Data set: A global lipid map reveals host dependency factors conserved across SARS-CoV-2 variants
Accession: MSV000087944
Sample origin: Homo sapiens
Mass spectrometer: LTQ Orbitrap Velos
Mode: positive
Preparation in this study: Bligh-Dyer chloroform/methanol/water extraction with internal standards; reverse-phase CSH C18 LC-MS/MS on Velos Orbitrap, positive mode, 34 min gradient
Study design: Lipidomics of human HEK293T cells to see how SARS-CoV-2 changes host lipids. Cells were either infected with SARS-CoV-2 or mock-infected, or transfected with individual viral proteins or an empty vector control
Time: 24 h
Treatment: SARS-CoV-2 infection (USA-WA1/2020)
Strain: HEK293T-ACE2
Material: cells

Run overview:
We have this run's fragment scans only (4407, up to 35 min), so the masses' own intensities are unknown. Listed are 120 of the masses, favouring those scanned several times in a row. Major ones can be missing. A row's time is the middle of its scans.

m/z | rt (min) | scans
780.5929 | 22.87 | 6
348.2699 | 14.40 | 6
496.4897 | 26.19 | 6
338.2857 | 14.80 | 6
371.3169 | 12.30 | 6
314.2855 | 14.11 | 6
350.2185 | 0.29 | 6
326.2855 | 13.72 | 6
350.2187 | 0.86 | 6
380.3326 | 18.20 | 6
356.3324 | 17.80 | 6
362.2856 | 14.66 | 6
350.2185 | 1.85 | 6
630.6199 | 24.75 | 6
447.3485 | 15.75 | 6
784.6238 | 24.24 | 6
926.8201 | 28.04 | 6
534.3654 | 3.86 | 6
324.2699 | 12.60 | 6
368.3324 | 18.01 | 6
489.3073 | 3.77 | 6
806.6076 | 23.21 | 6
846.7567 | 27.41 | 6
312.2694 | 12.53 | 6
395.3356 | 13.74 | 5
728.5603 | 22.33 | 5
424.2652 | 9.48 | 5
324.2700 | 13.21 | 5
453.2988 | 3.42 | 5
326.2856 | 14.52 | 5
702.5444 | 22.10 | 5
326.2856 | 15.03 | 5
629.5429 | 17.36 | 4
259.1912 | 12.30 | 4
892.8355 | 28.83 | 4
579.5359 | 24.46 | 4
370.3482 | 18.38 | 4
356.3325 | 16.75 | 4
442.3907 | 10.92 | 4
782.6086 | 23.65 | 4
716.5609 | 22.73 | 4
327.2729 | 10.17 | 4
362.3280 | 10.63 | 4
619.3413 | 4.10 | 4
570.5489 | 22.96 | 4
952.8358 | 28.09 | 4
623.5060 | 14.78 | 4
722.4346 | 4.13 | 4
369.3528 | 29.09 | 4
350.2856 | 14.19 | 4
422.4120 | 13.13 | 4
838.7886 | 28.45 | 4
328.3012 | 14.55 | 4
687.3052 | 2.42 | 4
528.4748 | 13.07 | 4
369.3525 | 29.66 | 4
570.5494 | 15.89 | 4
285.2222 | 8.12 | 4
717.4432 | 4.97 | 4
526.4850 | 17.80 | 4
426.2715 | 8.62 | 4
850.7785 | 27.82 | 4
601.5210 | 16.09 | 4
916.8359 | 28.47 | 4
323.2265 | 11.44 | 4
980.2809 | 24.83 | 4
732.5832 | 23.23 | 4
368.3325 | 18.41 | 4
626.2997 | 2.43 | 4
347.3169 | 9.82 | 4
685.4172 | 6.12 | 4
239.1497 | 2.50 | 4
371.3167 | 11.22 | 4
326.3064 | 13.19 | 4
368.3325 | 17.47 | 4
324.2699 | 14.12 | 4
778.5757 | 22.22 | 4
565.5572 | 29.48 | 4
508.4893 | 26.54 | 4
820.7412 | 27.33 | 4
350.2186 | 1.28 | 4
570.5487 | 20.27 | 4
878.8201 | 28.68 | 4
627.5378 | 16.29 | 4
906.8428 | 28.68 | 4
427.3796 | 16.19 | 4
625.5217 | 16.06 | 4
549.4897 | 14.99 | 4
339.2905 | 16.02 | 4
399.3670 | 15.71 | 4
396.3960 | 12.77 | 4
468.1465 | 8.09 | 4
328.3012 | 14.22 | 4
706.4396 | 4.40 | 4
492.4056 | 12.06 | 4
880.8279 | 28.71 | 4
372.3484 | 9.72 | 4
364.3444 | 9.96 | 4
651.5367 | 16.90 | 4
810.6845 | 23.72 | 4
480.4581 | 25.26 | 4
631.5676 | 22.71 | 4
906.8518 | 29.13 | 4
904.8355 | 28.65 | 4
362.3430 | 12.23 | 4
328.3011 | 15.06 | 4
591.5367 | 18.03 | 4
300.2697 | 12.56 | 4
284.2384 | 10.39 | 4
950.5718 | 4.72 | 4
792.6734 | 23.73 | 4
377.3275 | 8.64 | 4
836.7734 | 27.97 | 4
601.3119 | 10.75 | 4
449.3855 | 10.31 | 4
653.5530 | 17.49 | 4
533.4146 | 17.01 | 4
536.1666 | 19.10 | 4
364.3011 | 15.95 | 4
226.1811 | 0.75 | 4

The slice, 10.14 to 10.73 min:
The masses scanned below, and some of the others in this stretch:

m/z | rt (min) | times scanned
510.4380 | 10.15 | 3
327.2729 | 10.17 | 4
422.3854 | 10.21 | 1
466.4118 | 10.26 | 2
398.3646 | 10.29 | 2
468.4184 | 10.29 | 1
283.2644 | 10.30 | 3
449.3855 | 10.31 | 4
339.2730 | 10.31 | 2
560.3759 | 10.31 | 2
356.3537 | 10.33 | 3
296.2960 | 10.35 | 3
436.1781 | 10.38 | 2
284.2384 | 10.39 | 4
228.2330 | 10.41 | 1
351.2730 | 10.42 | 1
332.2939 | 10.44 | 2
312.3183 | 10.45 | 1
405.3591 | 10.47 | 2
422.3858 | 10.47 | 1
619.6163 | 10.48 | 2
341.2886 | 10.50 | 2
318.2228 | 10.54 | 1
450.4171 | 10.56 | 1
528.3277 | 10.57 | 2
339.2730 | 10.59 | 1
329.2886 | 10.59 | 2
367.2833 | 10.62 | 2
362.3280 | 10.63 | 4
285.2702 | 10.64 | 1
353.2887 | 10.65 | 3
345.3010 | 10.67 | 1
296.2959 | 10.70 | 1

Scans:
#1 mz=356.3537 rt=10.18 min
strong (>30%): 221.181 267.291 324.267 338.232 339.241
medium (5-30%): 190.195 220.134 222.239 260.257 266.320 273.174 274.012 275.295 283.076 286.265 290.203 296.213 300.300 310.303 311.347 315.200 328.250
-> Best ion formula, uncertain: C22H46NO2+. Much of the strong signal is not assigned to this ion.

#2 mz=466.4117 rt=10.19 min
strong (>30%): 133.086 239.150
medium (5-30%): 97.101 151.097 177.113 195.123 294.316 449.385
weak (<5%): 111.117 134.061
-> Ion C25H56NO6+, likely [M+NH4]+ of C25H52O6; structure open. Estimated probability 0.95. Class: Organooxygen compounds.
Fragment ions: 97.101 C7H13+ | 151.097 C6H15O4+ | 195.123 C8H19O5+ | 239.150 C10H23O6+ | 449.385 C25H53O6+ loss of NH3
Structure candidates for C25H52O6 [M+NH4]+, most likely first: CCCCCCCCCCCCCCCOCCOCCOCCOCCOCCO (44%) | other (56%)

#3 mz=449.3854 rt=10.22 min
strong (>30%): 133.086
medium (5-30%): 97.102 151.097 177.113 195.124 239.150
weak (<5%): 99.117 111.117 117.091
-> Appears at about the same time as scan 2, and the two masses fit one molecule, C25H52O6, as [M+NH4]+ there and [M+H]+ here. So this ion is probably C25H53O6+.
Fragment ions: 97.102 C7H13+ | 99.117 C7H15+ | 111.117 C8H15+ | 117.091 C6H13O2+ | 151.097 C6H15O4+ | 195.124 C8H19O5+ | 239.150 C10H23O6+

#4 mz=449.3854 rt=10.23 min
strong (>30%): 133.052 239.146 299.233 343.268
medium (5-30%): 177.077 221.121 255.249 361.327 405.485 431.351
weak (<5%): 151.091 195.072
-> Appears at about the same time as scan 2, and the two masses fit one molecule, C25H52O6, as [M+NH4]+ there and [M+H]+ here. That would make the ion C25H53O6+.

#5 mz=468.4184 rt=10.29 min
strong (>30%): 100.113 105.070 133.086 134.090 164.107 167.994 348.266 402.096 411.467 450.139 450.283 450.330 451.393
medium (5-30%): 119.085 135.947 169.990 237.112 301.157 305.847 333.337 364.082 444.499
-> Precursor loses NH3 to 451.393. Low-mass fragments fit 164.107 C10H14NO+, 133.086 C6H13O3+, 119.085 C9H11+, 105.070 C8H9+, 100.113 C6H14N+. Possible markers: 133.086 (polyethylene glycol unit).

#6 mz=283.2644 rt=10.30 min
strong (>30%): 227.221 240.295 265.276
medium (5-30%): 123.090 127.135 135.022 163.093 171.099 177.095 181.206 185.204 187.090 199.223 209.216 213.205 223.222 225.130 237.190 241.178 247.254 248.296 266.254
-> Best ion formula, uncertain: C18H35O2+. A better scan would help confirm this. Much of the strong signal is not assigned to this ion.

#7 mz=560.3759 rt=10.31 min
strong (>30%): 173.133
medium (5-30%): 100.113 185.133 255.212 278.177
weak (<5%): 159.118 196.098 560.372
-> Ranked ion formulas (unconfirmed): C36H50NO4+, score 0.68. Assuming C36H50NO4+: fragments: 278.177 C16H24NO3+, 255.212 C19H27+, 185.133 C14H17+, 173.133 C13H17+, 100.113 C6H14N+.

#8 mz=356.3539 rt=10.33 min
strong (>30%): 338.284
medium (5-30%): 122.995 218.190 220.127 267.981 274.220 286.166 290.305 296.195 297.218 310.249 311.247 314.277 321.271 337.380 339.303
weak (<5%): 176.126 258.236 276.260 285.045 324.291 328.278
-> Best ion formula, uncertain: C22H46NO2+. Much of the strong signal is not assigned to this ion.

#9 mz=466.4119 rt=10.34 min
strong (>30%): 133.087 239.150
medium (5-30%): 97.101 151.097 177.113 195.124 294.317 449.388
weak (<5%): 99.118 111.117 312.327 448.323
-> Ion C25H56NO6+, likely [M+NH4]+ of C25H52O6; structure open. Estimated probability 0.97. Class: Organooxygen compounds.
Fragment ions: 97.101 C7H13+ | 151.097 C6H15O4+ | 195.124 C8H19O5+ | 239.150 C10H23O6+
Structure candidates for C25H52O6 [M+NH4]+, most likely first: CCCCCCCCCCCCCCCOCCOCCOCCOCCOCCO (44%) | other (56%)

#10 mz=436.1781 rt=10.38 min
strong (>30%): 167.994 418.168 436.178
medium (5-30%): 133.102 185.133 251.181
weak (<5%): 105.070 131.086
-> Precursor loses H2O to 418.168. Low-mass fragments fit 133.102 C10H13+.

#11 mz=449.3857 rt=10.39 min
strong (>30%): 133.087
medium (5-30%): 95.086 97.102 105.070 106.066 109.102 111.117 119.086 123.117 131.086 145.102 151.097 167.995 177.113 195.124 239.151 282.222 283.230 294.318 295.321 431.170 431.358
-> This mass peaks at the same time as that of scan 2, and together they fit one molecule, C25H52O6, as [M+NH4]+ there and [M+H]+ here. That would make the ion C25H53O6+.
Fragment ions: 95.086 C7H11+ | 97.102 C7H13+ | 105.070 C8H9+ | 109.102 C8H13+ | 111.117 C8H15+ | 119.086 C9H11+ | 123.117 C9H15+ | 131.086 C10H11+ | 145.102 C11H13+ | 151.097 C6H15O4+ | 195.124 C8H19O5+ | 239.151 C10H23O6+

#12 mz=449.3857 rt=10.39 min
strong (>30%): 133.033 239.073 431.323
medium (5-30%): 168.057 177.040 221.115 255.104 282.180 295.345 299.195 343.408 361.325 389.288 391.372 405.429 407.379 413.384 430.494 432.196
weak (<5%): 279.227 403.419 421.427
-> This mass peaks at the same time as that of scan 2, and the two masses fit one molecule, C25H52O6, as [M+NH4]+ there and [M+H]+ here. The ion is then C25H53O6+.

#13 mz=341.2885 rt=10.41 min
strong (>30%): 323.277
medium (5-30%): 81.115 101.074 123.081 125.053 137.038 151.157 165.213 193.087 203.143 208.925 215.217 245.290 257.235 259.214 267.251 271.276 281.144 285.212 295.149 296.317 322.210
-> Low-mass fragments fit 123.081 C8H11O+.

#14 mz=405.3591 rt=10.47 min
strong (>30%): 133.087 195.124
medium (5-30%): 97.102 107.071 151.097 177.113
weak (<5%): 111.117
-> Ion C23H49O5+, likely [M+H]+ of C23H48O5; structure open. Estimated probability 0.99. Class: Organooxygen compounds.
Fragment ions: 97.102 C7H13+ | 107.071 C4H11O3+ | 151.097 C6H15O4+ | 195.124 C8H19O5+

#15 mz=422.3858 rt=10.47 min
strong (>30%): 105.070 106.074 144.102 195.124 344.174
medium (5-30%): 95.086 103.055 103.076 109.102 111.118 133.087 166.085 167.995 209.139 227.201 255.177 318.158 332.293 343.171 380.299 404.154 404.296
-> Elutes with scan 14, and the two masses fit one molecule, C23H48O5, as [M+H]+ there and [M+NH4]+ here. That would make the ion C23H52NO5+.
Fragment ions: 95.086 C7H11+ | 103.055 C8H7+ | 103.076 C5H11O2+ | 105.070 C8H9+ | 109.102 C8H13+ | 111.118 C8H15+ | 195.124 C8H19O5+ | 209.139 C9H21O5+ | 227.201 C14H27O2+

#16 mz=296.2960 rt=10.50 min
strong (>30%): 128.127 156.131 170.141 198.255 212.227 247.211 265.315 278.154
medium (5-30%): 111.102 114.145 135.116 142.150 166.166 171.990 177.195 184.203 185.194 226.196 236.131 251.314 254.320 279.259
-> Composition C19H38NO+; not identified further. A better scan would help confirm this. Much of the strong signal is not assigned to this ion.

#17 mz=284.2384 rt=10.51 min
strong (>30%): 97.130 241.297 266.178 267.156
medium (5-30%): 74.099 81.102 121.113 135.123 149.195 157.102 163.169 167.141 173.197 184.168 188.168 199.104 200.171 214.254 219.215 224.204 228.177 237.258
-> Best ion formula, uncertain: C20H30N+. A better scan would help confirm this. Much of the strong signal is not assigned to this ion.

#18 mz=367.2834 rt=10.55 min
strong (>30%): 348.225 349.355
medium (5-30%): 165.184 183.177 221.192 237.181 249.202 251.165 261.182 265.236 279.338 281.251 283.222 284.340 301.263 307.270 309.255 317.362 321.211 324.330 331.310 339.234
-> Composition C20H40NaO4+; not identified further. Another ion of the same compound would help confirm this.

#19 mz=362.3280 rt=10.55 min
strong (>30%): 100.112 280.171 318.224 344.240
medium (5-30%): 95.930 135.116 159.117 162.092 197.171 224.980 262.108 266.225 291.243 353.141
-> Best ion formula, uncertain: C20H44NO4+. A better scan would help confirm this.

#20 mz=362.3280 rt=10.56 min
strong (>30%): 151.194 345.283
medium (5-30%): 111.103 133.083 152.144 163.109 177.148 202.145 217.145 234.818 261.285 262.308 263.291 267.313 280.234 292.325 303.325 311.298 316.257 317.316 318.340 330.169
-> Best ion formula, uncertain: C20H44NO4+. A better scan would help confirm this. Much of the strong signal is not assigned to this ion.

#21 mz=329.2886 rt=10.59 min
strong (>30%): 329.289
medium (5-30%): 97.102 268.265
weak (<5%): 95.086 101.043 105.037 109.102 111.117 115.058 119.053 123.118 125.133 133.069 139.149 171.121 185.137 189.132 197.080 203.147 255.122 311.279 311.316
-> Precursor loses H2O to 311.279. Low-mass fragments fit 125.133 C9H17+, 111.117 C8H15+, 97.102 C7H13+, 95.086 C7H11+.

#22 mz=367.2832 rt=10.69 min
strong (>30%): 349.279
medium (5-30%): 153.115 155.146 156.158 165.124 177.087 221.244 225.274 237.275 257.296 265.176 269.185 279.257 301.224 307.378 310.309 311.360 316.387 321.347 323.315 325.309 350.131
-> Best ion formula, uncertain: C20H40NaO4+. Another ion of the same compound would help confirm this. Much of the strong signal is not assigned to this ion.

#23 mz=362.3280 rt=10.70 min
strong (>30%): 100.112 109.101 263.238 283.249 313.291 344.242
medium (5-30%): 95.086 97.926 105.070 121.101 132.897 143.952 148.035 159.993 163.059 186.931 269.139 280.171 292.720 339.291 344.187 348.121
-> Best ion formula, uncertain: C20H44NO4+. A better scan would help confirm this.

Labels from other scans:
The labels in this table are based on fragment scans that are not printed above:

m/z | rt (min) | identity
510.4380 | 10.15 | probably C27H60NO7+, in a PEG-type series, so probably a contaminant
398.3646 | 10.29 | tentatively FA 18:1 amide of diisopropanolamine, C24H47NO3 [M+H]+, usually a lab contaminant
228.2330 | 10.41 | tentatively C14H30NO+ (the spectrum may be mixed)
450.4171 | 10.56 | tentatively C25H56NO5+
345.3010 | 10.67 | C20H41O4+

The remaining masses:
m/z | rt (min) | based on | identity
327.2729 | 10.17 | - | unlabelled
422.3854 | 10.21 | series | likely a PEG-type polymer or detergent, one of a series with steps of C2H4O
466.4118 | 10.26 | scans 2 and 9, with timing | probably [M+NH4]+ of the molecule that gives 449.3855 (C25H52O6), in a PEG-type series, so probably a contaminant
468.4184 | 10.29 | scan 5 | unlabelled
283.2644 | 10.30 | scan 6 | tentatively C18H35O2+ (the spectrum may be mixed)
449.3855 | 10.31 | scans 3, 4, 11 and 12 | probably C25H52O6 [M+H]+, in a PEG-type series, so probably a contaminant
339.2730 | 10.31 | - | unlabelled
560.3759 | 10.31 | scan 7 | unlabelled
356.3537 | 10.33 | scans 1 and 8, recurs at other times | tentatively C22H46NO2+ (the spectrum may be mixed) (perhaps background, or a peak's tail)
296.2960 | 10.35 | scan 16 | probably C19H38NO+ (the spectrum may be mixed)
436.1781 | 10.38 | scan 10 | unlabelled
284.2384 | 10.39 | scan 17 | tentatively C20H30N+ (the spectrum may be mixed)
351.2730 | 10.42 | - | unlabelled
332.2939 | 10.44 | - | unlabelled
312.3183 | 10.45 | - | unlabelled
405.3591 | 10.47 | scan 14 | probably C23H48O5 [M+H]+, in a PEG-type series, so probably a contaminant
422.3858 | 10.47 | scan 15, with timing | probably [M+NH4]+ of the molecule that gives 405.3591 (C23H48O5), in a PEG-type series, so probably a contaminant
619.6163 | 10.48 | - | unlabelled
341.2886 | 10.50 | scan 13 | unlabelled
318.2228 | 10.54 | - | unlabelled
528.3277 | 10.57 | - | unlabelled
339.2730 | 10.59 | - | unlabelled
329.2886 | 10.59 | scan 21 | unlabelled
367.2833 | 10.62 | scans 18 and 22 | probably C20H40NaO4+
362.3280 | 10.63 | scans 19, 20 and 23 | tentatively C20H44NO4+
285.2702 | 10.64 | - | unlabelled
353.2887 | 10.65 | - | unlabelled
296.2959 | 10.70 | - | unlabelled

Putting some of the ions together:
- At 10.31 min, 2 masses probably come from one molecule, C25H52O6, in a PEG-type series, so probably a contaminant: 449.3855 [M+H]+ and 466.4118 [M+NH4]+.
- At 10.47 min, 2 masses probably come from one molecule, C23H48O5, in a PEG-type series, so probably a contaminant: 405.3591 [M+H]+ and 422.3858 [M+NH4]+.